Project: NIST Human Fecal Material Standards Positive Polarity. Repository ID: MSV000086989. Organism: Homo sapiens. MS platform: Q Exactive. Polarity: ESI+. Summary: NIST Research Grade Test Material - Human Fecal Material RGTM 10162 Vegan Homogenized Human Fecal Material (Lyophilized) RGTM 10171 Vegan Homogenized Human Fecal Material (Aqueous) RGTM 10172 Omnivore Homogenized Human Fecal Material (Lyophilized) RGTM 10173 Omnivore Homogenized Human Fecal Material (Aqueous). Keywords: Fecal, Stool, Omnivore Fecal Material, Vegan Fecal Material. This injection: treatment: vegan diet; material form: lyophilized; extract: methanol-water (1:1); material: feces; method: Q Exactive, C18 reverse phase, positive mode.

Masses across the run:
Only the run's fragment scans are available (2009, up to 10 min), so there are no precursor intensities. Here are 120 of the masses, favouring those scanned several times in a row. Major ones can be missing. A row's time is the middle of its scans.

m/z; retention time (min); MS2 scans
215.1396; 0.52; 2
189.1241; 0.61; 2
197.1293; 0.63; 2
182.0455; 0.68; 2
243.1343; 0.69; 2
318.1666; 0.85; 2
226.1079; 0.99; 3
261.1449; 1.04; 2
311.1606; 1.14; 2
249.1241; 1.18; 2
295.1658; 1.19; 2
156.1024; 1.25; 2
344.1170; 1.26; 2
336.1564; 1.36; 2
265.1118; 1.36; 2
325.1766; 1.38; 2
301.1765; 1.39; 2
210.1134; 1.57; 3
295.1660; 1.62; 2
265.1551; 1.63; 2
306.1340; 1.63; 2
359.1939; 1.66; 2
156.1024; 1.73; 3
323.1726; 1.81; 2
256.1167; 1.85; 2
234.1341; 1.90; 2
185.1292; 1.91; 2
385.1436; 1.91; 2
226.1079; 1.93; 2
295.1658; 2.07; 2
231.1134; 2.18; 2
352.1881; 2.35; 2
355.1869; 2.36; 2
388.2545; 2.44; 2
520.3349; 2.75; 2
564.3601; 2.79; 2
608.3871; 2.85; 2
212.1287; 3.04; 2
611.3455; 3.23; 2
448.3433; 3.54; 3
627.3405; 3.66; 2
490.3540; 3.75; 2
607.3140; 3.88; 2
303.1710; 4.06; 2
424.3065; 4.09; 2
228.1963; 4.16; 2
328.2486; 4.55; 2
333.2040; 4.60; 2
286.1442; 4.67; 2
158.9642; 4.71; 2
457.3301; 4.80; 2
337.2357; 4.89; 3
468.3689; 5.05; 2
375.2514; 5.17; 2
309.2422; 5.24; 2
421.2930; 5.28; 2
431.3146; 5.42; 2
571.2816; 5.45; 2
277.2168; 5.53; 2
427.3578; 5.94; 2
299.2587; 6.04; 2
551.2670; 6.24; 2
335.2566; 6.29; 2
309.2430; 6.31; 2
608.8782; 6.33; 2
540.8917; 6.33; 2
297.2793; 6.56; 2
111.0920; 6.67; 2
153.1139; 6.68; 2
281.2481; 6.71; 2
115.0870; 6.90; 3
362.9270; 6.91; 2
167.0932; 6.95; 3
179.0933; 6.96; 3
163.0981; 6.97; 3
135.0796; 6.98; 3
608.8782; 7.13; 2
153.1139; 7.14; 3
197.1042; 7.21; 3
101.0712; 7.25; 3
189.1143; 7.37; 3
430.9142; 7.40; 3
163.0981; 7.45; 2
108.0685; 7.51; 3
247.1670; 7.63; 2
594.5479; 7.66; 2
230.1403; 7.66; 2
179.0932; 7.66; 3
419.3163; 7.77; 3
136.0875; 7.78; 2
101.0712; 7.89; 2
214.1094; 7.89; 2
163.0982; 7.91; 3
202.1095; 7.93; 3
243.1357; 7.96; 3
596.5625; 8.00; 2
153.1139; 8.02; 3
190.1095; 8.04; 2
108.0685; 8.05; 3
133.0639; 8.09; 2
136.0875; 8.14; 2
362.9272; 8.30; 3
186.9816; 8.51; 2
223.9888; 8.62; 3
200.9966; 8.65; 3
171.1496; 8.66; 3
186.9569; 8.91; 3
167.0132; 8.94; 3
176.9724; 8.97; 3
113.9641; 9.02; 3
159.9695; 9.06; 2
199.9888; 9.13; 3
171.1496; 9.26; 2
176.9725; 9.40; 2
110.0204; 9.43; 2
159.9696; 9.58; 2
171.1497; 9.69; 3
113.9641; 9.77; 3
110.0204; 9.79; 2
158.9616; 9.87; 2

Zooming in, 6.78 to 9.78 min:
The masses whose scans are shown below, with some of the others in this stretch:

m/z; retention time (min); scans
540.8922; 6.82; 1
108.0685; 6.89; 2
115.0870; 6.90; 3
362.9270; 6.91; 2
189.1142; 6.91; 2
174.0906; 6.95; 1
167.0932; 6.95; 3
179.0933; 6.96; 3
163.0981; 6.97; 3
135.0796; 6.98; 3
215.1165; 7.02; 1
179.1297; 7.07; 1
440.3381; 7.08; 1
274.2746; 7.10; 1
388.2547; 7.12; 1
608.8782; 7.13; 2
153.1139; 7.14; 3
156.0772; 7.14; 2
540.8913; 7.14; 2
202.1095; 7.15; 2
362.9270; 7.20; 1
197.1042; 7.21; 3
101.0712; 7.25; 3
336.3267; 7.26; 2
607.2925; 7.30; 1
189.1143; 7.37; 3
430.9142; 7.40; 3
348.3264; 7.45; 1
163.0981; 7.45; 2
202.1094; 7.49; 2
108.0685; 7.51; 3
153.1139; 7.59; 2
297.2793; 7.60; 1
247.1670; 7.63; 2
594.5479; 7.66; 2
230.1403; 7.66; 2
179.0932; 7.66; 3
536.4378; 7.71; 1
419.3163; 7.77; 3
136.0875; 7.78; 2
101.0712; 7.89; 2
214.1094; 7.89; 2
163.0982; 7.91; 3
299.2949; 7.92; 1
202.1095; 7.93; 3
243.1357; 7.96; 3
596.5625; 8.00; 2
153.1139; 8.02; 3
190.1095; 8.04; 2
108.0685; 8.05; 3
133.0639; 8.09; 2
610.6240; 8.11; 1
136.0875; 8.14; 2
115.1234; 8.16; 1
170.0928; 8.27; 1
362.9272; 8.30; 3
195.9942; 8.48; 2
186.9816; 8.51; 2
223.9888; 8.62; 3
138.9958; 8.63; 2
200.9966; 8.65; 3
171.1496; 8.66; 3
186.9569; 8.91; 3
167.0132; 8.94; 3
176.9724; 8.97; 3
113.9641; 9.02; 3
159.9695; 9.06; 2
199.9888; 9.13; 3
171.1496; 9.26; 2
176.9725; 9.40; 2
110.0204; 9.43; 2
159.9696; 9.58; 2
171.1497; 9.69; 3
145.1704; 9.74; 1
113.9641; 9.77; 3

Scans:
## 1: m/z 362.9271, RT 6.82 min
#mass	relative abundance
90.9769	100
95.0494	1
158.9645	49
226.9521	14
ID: Reads as salt cluster ion.

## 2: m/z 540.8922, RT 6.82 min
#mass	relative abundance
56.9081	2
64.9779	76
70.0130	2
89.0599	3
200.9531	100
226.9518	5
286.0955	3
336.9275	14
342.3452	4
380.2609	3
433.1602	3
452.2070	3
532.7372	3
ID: Reads as inorganic or metal-containing ion.

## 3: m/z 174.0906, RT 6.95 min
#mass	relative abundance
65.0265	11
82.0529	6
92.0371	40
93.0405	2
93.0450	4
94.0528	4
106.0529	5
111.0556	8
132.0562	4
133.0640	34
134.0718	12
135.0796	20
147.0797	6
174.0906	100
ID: Mass differences fit HCN to 147.0797. Low-mass fragments fit 134.0718 C7H8N3+, 132.0562 C7H6N3+.

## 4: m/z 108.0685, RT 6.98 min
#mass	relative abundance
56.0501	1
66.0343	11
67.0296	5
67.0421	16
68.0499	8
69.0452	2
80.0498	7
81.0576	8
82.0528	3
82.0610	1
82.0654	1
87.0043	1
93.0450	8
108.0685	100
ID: Mass differences fit HCN to 81.0576. Low-mass fragments fit 93.0450 C5H5N2+, 80.0498 C5H6N+, 69.0452 C3H5N2+, 68.0499 C4H6N+, 67.0296 C3H3N2+, 66.0343 C4H4N+.

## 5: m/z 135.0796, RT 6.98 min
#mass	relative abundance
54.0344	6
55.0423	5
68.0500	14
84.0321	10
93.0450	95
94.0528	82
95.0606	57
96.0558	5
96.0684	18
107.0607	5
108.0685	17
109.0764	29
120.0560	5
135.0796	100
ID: Mass differences fit HCN to 108.0685. Low-mass fragments fit 120.0560 C6H6N3+, 107.0607 C6H7N2+, 96.0558 C4H6N3+, 95.0606 C5H7N2+, 93.0450 C5H5N2+, 68.0500 C4H6N+.

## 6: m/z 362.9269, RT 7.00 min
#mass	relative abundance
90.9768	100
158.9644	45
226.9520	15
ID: Reads as salt cluster ion.

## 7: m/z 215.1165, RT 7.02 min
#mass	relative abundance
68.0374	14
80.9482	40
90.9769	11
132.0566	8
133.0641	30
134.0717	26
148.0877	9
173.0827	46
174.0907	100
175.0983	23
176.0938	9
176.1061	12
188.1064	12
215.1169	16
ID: Mass differences fit HCN to 188.1064. Low-mass fragments fit 173.0827 C9H9N4+, 148.0877 C8H10N3+.

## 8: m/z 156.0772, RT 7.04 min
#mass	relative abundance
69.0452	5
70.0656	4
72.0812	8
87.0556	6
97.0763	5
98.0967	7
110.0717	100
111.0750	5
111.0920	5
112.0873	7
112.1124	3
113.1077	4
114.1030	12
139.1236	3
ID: [M+H]+ of C6H9N3O2; best candidate, uncertain: histidine, NC(Cc1c[nH]cn1)C(=O)O.
Ranked candidates for C6H9N3O2 [M+H]+: 0.63 histidine, NC(Cc1c[nH]cn1)C(=O)O; 0.37 none of these
Peak assignments: 69.0452: C3H5N2+ (C3H5NO2 lost); 70.0656: C4H8N+ (C2H2N2O2 lost); 72.0812: C4H10N+ (C2N2O2 lost); 87.0556: C3H7N2O+ (C3H3NO lost); 97.0763: C5H9N2+ (CHNO2 lost); 110.0717: C5H8N3+ (CH2O2 lost); 112.0873: C5H10N3+ (CO2 lost)

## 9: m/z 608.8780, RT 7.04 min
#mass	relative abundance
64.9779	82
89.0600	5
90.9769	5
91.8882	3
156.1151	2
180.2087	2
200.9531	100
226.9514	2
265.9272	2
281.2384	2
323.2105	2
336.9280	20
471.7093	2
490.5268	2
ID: Reads as inorganic or metal-containing ion.

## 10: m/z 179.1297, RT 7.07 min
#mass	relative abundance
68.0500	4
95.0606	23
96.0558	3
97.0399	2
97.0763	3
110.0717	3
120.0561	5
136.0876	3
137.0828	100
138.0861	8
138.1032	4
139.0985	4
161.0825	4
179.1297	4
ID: Ion formula C9H15N4+; adduct and structure open.
Peak assignments: 68.0500: C4H6N+; 95.0606: C5H7N2+ (C4H8N2 lost); 120.0561: C6H6N3+ (C3H9N lost); 137.0828: C6H9N4+ (C3H6 lost); 138.1032: C7H12N3+ (C2H3N lost); 179.1297: C9H15N4+ (precursor)

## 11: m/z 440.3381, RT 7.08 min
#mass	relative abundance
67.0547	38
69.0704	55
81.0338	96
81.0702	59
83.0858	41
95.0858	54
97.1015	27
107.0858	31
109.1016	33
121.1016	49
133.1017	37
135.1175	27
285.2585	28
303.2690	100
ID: C25H46NO5+; most likely C25H42O5 as [M+NH4]+. No structure assigned. Class: Fatty Acyls.
Peak assignments: 67.0547: C5H7+; 69.0704: C5H9+; 81.0338: C5H5O+; 81.0702: C6H9+; 83.0858: C6H11+; 95.0858: C7H11+; 97.1015: C7H13+; 107.0858: C8H11+; 109.1016: C8H13+; 121.1016: C9H13+; 133.1017: C10H13+; 135.1175: C10H15+; 303.2690: C21H35O+

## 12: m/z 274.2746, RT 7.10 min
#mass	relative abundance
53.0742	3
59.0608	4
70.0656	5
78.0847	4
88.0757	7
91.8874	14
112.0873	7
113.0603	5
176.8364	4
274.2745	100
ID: Ion formula probably C16H36NO2+.

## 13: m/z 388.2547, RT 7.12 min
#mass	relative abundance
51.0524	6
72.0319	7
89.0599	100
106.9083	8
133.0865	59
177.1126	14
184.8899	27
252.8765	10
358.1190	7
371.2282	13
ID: [M+NH4]+ of C16H34O9: Octaethylene glycol, OCCOCCOCCOCCOCCOCCOCCOCCO. Class: Organooxygen compounds.
Ranked candidates for C16H34O9 [M+NH4]+: 0.91 Octaethylene glycol, OCCOCCOCCOCCOCCOCCOCCOCCO; 0.09 none of these
Peak assignments: 89.0599: C4H9O2+; 133.0865: C6H13O3+; 177.1126: C8H17O4+; 371.2282: C16H35O9+ (NH3 lost)

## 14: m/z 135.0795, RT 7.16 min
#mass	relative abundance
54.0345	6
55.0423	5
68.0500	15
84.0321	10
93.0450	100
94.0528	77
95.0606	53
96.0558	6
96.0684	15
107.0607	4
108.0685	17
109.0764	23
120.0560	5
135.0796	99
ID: Mass differences fit HCN to 108.0685. Low-mass fragments fit 120.0560 C6H6N3+, 96.0558 C4H6N3+, 95.0606 C5H7N2+, 93.0450 C5H5N2+, 68.0500 C4H6N+.

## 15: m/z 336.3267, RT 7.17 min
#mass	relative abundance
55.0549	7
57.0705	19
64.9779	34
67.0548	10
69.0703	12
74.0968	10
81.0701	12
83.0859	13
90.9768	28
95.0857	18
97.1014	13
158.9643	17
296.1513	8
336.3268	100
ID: Ion formula probably C22H42NO+. This scan alone may not settle the call.
Peak assignments: 55.0549: C4H7+; 57.0705: C4H9+; 67.0548: C5H7+; 69.0703: C5H9+; 74.0968: C4H12N+; 81.0701: C6H9+; 83.0859: C6H11+; 95.0857: C7H11+; 97.1014: C7H13+; 336.3268: C22H42NO+ (precursor)

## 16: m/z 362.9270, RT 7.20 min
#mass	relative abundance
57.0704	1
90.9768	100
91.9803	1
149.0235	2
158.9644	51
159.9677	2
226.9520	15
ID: Reads as salt cluster ion.

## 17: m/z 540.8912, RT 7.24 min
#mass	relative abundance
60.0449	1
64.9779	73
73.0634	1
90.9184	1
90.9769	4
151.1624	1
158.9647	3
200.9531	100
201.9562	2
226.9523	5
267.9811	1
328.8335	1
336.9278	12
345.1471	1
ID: Reads as inorganic or metal-containing ion.

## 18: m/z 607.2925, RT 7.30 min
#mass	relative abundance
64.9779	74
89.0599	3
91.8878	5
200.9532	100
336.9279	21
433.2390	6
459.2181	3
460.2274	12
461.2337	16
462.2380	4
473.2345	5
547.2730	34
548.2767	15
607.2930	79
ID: Mass differences fit C2H4O2 to 547.2730, C6H10O4 to 461.2337.

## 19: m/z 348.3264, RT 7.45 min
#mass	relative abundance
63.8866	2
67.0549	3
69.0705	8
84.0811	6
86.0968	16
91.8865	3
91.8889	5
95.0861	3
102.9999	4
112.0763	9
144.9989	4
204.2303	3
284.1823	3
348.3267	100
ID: Ion formula C23H42NO+; adduct and structure open.
Peak assignments: 67.0549: C5H7+; 69.0705: C5H9+; 84.0811: C5H10N+; 86.0968: C5H12N+; 95.0861: C7H11+; 112.0763: C6H10NO+; 348.3267: C23H42NO+ (precursor)

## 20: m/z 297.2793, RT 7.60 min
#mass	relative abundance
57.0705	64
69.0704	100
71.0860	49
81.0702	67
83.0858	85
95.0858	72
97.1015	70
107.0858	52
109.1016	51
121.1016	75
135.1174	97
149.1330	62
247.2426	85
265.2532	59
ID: Ion formula C19H37O2+; adduct and structure open. Class: Fatty Acyls.
Peak assignments: 57.0705: C4H9+; 69.0704: C5H9+; 71.0860: C5H11+; 81.0702: C6H9+; 83.0858: C6H11+; 95.0858: C7H11+; 97.1015: C7H13+; 107.0858: C8H11+; 109.1016: C8H13+; 121.1016: C9H13+; 135.1174: C10H15+; 149.1330: C11H17+; 247.2426: C18H31+; 265.2532: C18H33O+ (CH4O lost)

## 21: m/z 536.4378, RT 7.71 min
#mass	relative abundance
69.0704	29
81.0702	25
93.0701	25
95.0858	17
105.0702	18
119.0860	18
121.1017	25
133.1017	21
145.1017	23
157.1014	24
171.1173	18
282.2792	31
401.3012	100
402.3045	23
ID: Low-mass fragments fit 171.1173 C13H15+, 157.1014 C12H13+, 145.1017 C11H13+, 133.1017 C10H13+, 121.1017 C9H13+, 119.0860 C9H11+, 105.0702 C8H9+, 95.0858 C7H11+, 93.0701 C7H9+, 81.0702 C6H9+, 69.0704 C5H9+.

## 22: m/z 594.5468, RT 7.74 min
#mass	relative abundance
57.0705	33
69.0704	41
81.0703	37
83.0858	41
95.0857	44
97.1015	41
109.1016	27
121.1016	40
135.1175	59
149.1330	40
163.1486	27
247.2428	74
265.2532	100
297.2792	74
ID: Ion formula C37H72NO4+; adduct and structure open. Class: Fatty Acyls.
Peak assignments: 57.0705: C4H9+; 69.0704: C5H9+; 81.0703: C6H9+; 83.0858: C6H11+; 95.0857: C7H11+; 97.1015: C7H13+; 109.1016: C8H13+; 121.1016: C9H13+; 135.1175: C10H15+; 149.1330: C11H17+; 163.1486: C12H19+; 247.2428: C18H31+; 265.2532: C18H33O+; 297.2792: C19H37O2+

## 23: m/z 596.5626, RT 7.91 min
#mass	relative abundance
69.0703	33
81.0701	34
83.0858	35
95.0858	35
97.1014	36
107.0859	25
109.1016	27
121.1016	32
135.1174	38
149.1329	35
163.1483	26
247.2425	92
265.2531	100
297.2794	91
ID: C37H74NO4+; most likely C37H70O4 as [M+NH4]+. No structure assigned. Class: Fatty Acyls.
Peak assignments: 69.0703: C5H9+; 81.0701: C6H9+; 83.0858: C6H11+; 95.0858: C7H11+; 97.1014: C7H13+; 107.0859: C8H11+; 109.1016: C8H13+; 121.1016: C9H13+; 135.1174: C10H15+; 149.1329: C11H17+; 163.1483: C12H19+; 247.2425: C18H31+; 265.2531: C18H33O+; 297.2794: C19H37O2+

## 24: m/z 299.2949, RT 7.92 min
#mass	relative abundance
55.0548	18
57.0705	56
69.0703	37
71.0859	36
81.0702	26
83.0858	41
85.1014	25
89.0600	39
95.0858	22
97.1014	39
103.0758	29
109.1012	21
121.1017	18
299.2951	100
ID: C19H39O2+; most likely C19H38O2 as [M+H]+. No structure assigned.
Peak assignments: 55.0548: C4H7+; 57.0705: C4H9+; 69.0703: C5H9+; 71.0859: C5H11+; 81.0702: C6H9+; 83.0858: C6H11+; 85.1014: C6H13+; 95.0858: C7H11+; 97.1014: C7H13+; 103.0758: C5H11O2+; 109.1012: C8H13+; 121.1017: C9H13+; 299.2951: C19H39O2+ (precursor)

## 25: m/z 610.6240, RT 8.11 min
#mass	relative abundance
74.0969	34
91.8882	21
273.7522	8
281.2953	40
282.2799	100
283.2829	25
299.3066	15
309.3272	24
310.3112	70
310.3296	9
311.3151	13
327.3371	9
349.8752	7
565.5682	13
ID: Mass differences fit C2H7N to 565.5682. Low-mass fragments fit 74.0969 C4H12N+. Tentative formulas, best first: C38H80N3O2+, score 0.09.

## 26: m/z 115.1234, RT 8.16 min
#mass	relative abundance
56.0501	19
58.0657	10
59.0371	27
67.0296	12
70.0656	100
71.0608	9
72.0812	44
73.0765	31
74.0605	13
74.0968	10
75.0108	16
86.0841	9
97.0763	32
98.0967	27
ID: C6H15N2+; most likely C6H14N2 as [M+H]+. No structure assigned.
Peak assignments: 56.0501: C3H6N+ (C3H9N lost); 58.0657: C3H8N+ (C3H7N lost); 70.0656: C4H8N+ (C2H7N lost); 71.0608: C3H7N2+ (C3H8 lost); 72.0812: C4H10N+ (C2H5N lost); 73.0765: C3H9N2+ (C3H6 lost); 74.0968: C4H12N+ (C2H3N lost); 98.0967: C6H12N+ (NH3 lost)

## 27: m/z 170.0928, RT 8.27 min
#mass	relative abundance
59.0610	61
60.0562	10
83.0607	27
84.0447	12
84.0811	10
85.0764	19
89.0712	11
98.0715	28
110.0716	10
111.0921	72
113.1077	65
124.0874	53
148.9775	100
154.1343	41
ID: C7H12N3O2+; most likely C7H11N3O2 as [M+H]+. No structure assigned.
Ranked candidates: 0.06 1-Methyl-L-histidine, Cn1cnc(CC(N)C(=O)O)c1 as [M+H]+; 0.06 3-methylhistidine, C[n+]1c[nH]cc1CC(N)C(=O)O as [M+H]+; 0.04 2-(1H-imidazol-5-ylmethylamino)propanoic acid, CC(NCc1cnc[nH]1)C(=O)O as [M+H]+; 0.84 none of these
Peak assignments: 59.0610: C2H7N2+; 83.0607: C4H7N2+ (C3H5NO2 lost); 84.0447: C4H6NO+ (C3H6N2O lost); 84.0811: C5H10N+ (C2H2N2O2 lost); 85.0764: C4H9N2+ (C3H3NO2 lost); 89.0712: C3H9N2O+ (C4H3NO lost); 98.0715: C4H8N3+ (C3H4O2 lost); 110.0716: C5H8N3+ (C2H4O2 lost); 111.0921: C6H11N2+ (CHNO2 lost); 124.0874: C6H10N3+ (CH2O2 lost)

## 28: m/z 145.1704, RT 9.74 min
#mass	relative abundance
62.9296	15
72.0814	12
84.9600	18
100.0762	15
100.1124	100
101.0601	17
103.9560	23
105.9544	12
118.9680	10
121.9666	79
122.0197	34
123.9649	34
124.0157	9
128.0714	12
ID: C8H21N2+; most likely C8H20N2 as [M+H]+. No structure assigned. Much of the strong signal is not assigned to this ion.

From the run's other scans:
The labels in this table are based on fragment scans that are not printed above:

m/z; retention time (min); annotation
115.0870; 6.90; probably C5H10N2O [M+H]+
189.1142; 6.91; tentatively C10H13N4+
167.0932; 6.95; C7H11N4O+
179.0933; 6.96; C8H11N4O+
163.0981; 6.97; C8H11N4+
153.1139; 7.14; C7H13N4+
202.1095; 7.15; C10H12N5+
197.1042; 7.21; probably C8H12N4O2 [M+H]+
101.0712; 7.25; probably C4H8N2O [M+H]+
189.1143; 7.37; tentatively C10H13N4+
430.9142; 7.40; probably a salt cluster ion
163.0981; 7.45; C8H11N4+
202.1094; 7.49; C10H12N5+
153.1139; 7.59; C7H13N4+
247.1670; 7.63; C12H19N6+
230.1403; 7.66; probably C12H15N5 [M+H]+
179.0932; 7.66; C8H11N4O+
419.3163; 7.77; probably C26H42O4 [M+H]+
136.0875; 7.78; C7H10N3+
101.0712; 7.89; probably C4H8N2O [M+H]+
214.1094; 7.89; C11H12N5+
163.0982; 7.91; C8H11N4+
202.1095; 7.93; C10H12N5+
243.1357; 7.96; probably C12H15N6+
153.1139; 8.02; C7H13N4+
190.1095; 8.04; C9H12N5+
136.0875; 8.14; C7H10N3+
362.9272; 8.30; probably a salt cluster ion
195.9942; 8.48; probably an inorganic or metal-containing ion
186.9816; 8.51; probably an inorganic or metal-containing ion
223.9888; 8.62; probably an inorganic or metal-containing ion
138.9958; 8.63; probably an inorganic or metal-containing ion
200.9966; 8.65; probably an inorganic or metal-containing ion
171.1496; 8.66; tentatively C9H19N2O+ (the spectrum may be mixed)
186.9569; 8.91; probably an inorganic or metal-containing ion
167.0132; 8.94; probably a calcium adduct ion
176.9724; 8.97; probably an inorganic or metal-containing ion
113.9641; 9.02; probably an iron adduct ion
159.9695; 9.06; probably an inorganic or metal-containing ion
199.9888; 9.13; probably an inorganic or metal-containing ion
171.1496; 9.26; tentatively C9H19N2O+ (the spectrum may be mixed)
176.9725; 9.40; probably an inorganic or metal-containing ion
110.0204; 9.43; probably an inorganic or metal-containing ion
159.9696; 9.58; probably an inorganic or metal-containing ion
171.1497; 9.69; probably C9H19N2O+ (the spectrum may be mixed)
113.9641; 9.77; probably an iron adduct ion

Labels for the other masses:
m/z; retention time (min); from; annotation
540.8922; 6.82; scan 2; probably an inorganic or metal-containing ion
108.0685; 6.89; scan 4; unlabelled
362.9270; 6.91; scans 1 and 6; probably a salt cluster ion
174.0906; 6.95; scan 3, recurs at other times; unlabelled (perhaps background, or a peak's tail)
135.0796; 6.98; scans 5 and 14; unlabelled
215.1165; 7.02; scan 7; unlabelled
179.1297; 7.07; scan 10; C9H15N4+
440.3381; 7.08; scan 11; probably C25H42O5 [M+NH4]+
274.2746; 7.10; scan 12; tentatively C16H36NO2+
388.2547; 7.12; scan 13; Octaethylene glycol, C16H34O9 [M+NH4]+, usually a lab contaminant
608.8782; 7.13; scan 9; probably an inorganic or metal-containing ion
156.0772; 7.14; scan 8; tentatively histidine, C6H9N3O2 [M+H]+
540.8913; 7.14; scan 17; probably an inorganic or metal-containing ion
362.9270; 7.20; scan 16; probably a salt cluster ion
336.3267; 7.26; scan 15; tentatively C22H42NO+
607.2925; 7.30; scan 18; unlabelled
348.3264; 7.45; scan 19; C23H42NO+
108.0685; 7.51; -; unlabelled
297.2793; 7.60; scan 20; C19H37O2+
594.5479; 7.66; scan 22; C37H72NO4+
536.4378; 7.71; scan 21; unlabelled
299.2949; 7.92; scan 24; probably C19H38O2 [M+H]+
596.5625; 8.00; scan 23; probably C37H70O4 [M+NH4]+
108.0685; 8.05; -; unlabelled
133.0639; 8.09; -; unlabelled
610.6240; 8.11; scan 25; unlabelled
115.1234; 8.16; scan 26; probably C6H14N2 [M+H]+
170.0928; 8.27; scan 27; probably C7H11N3O2 [M+H]+
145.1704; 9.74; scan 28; probably C8H20N2 [M+H]+ (the spectrum may be mixed)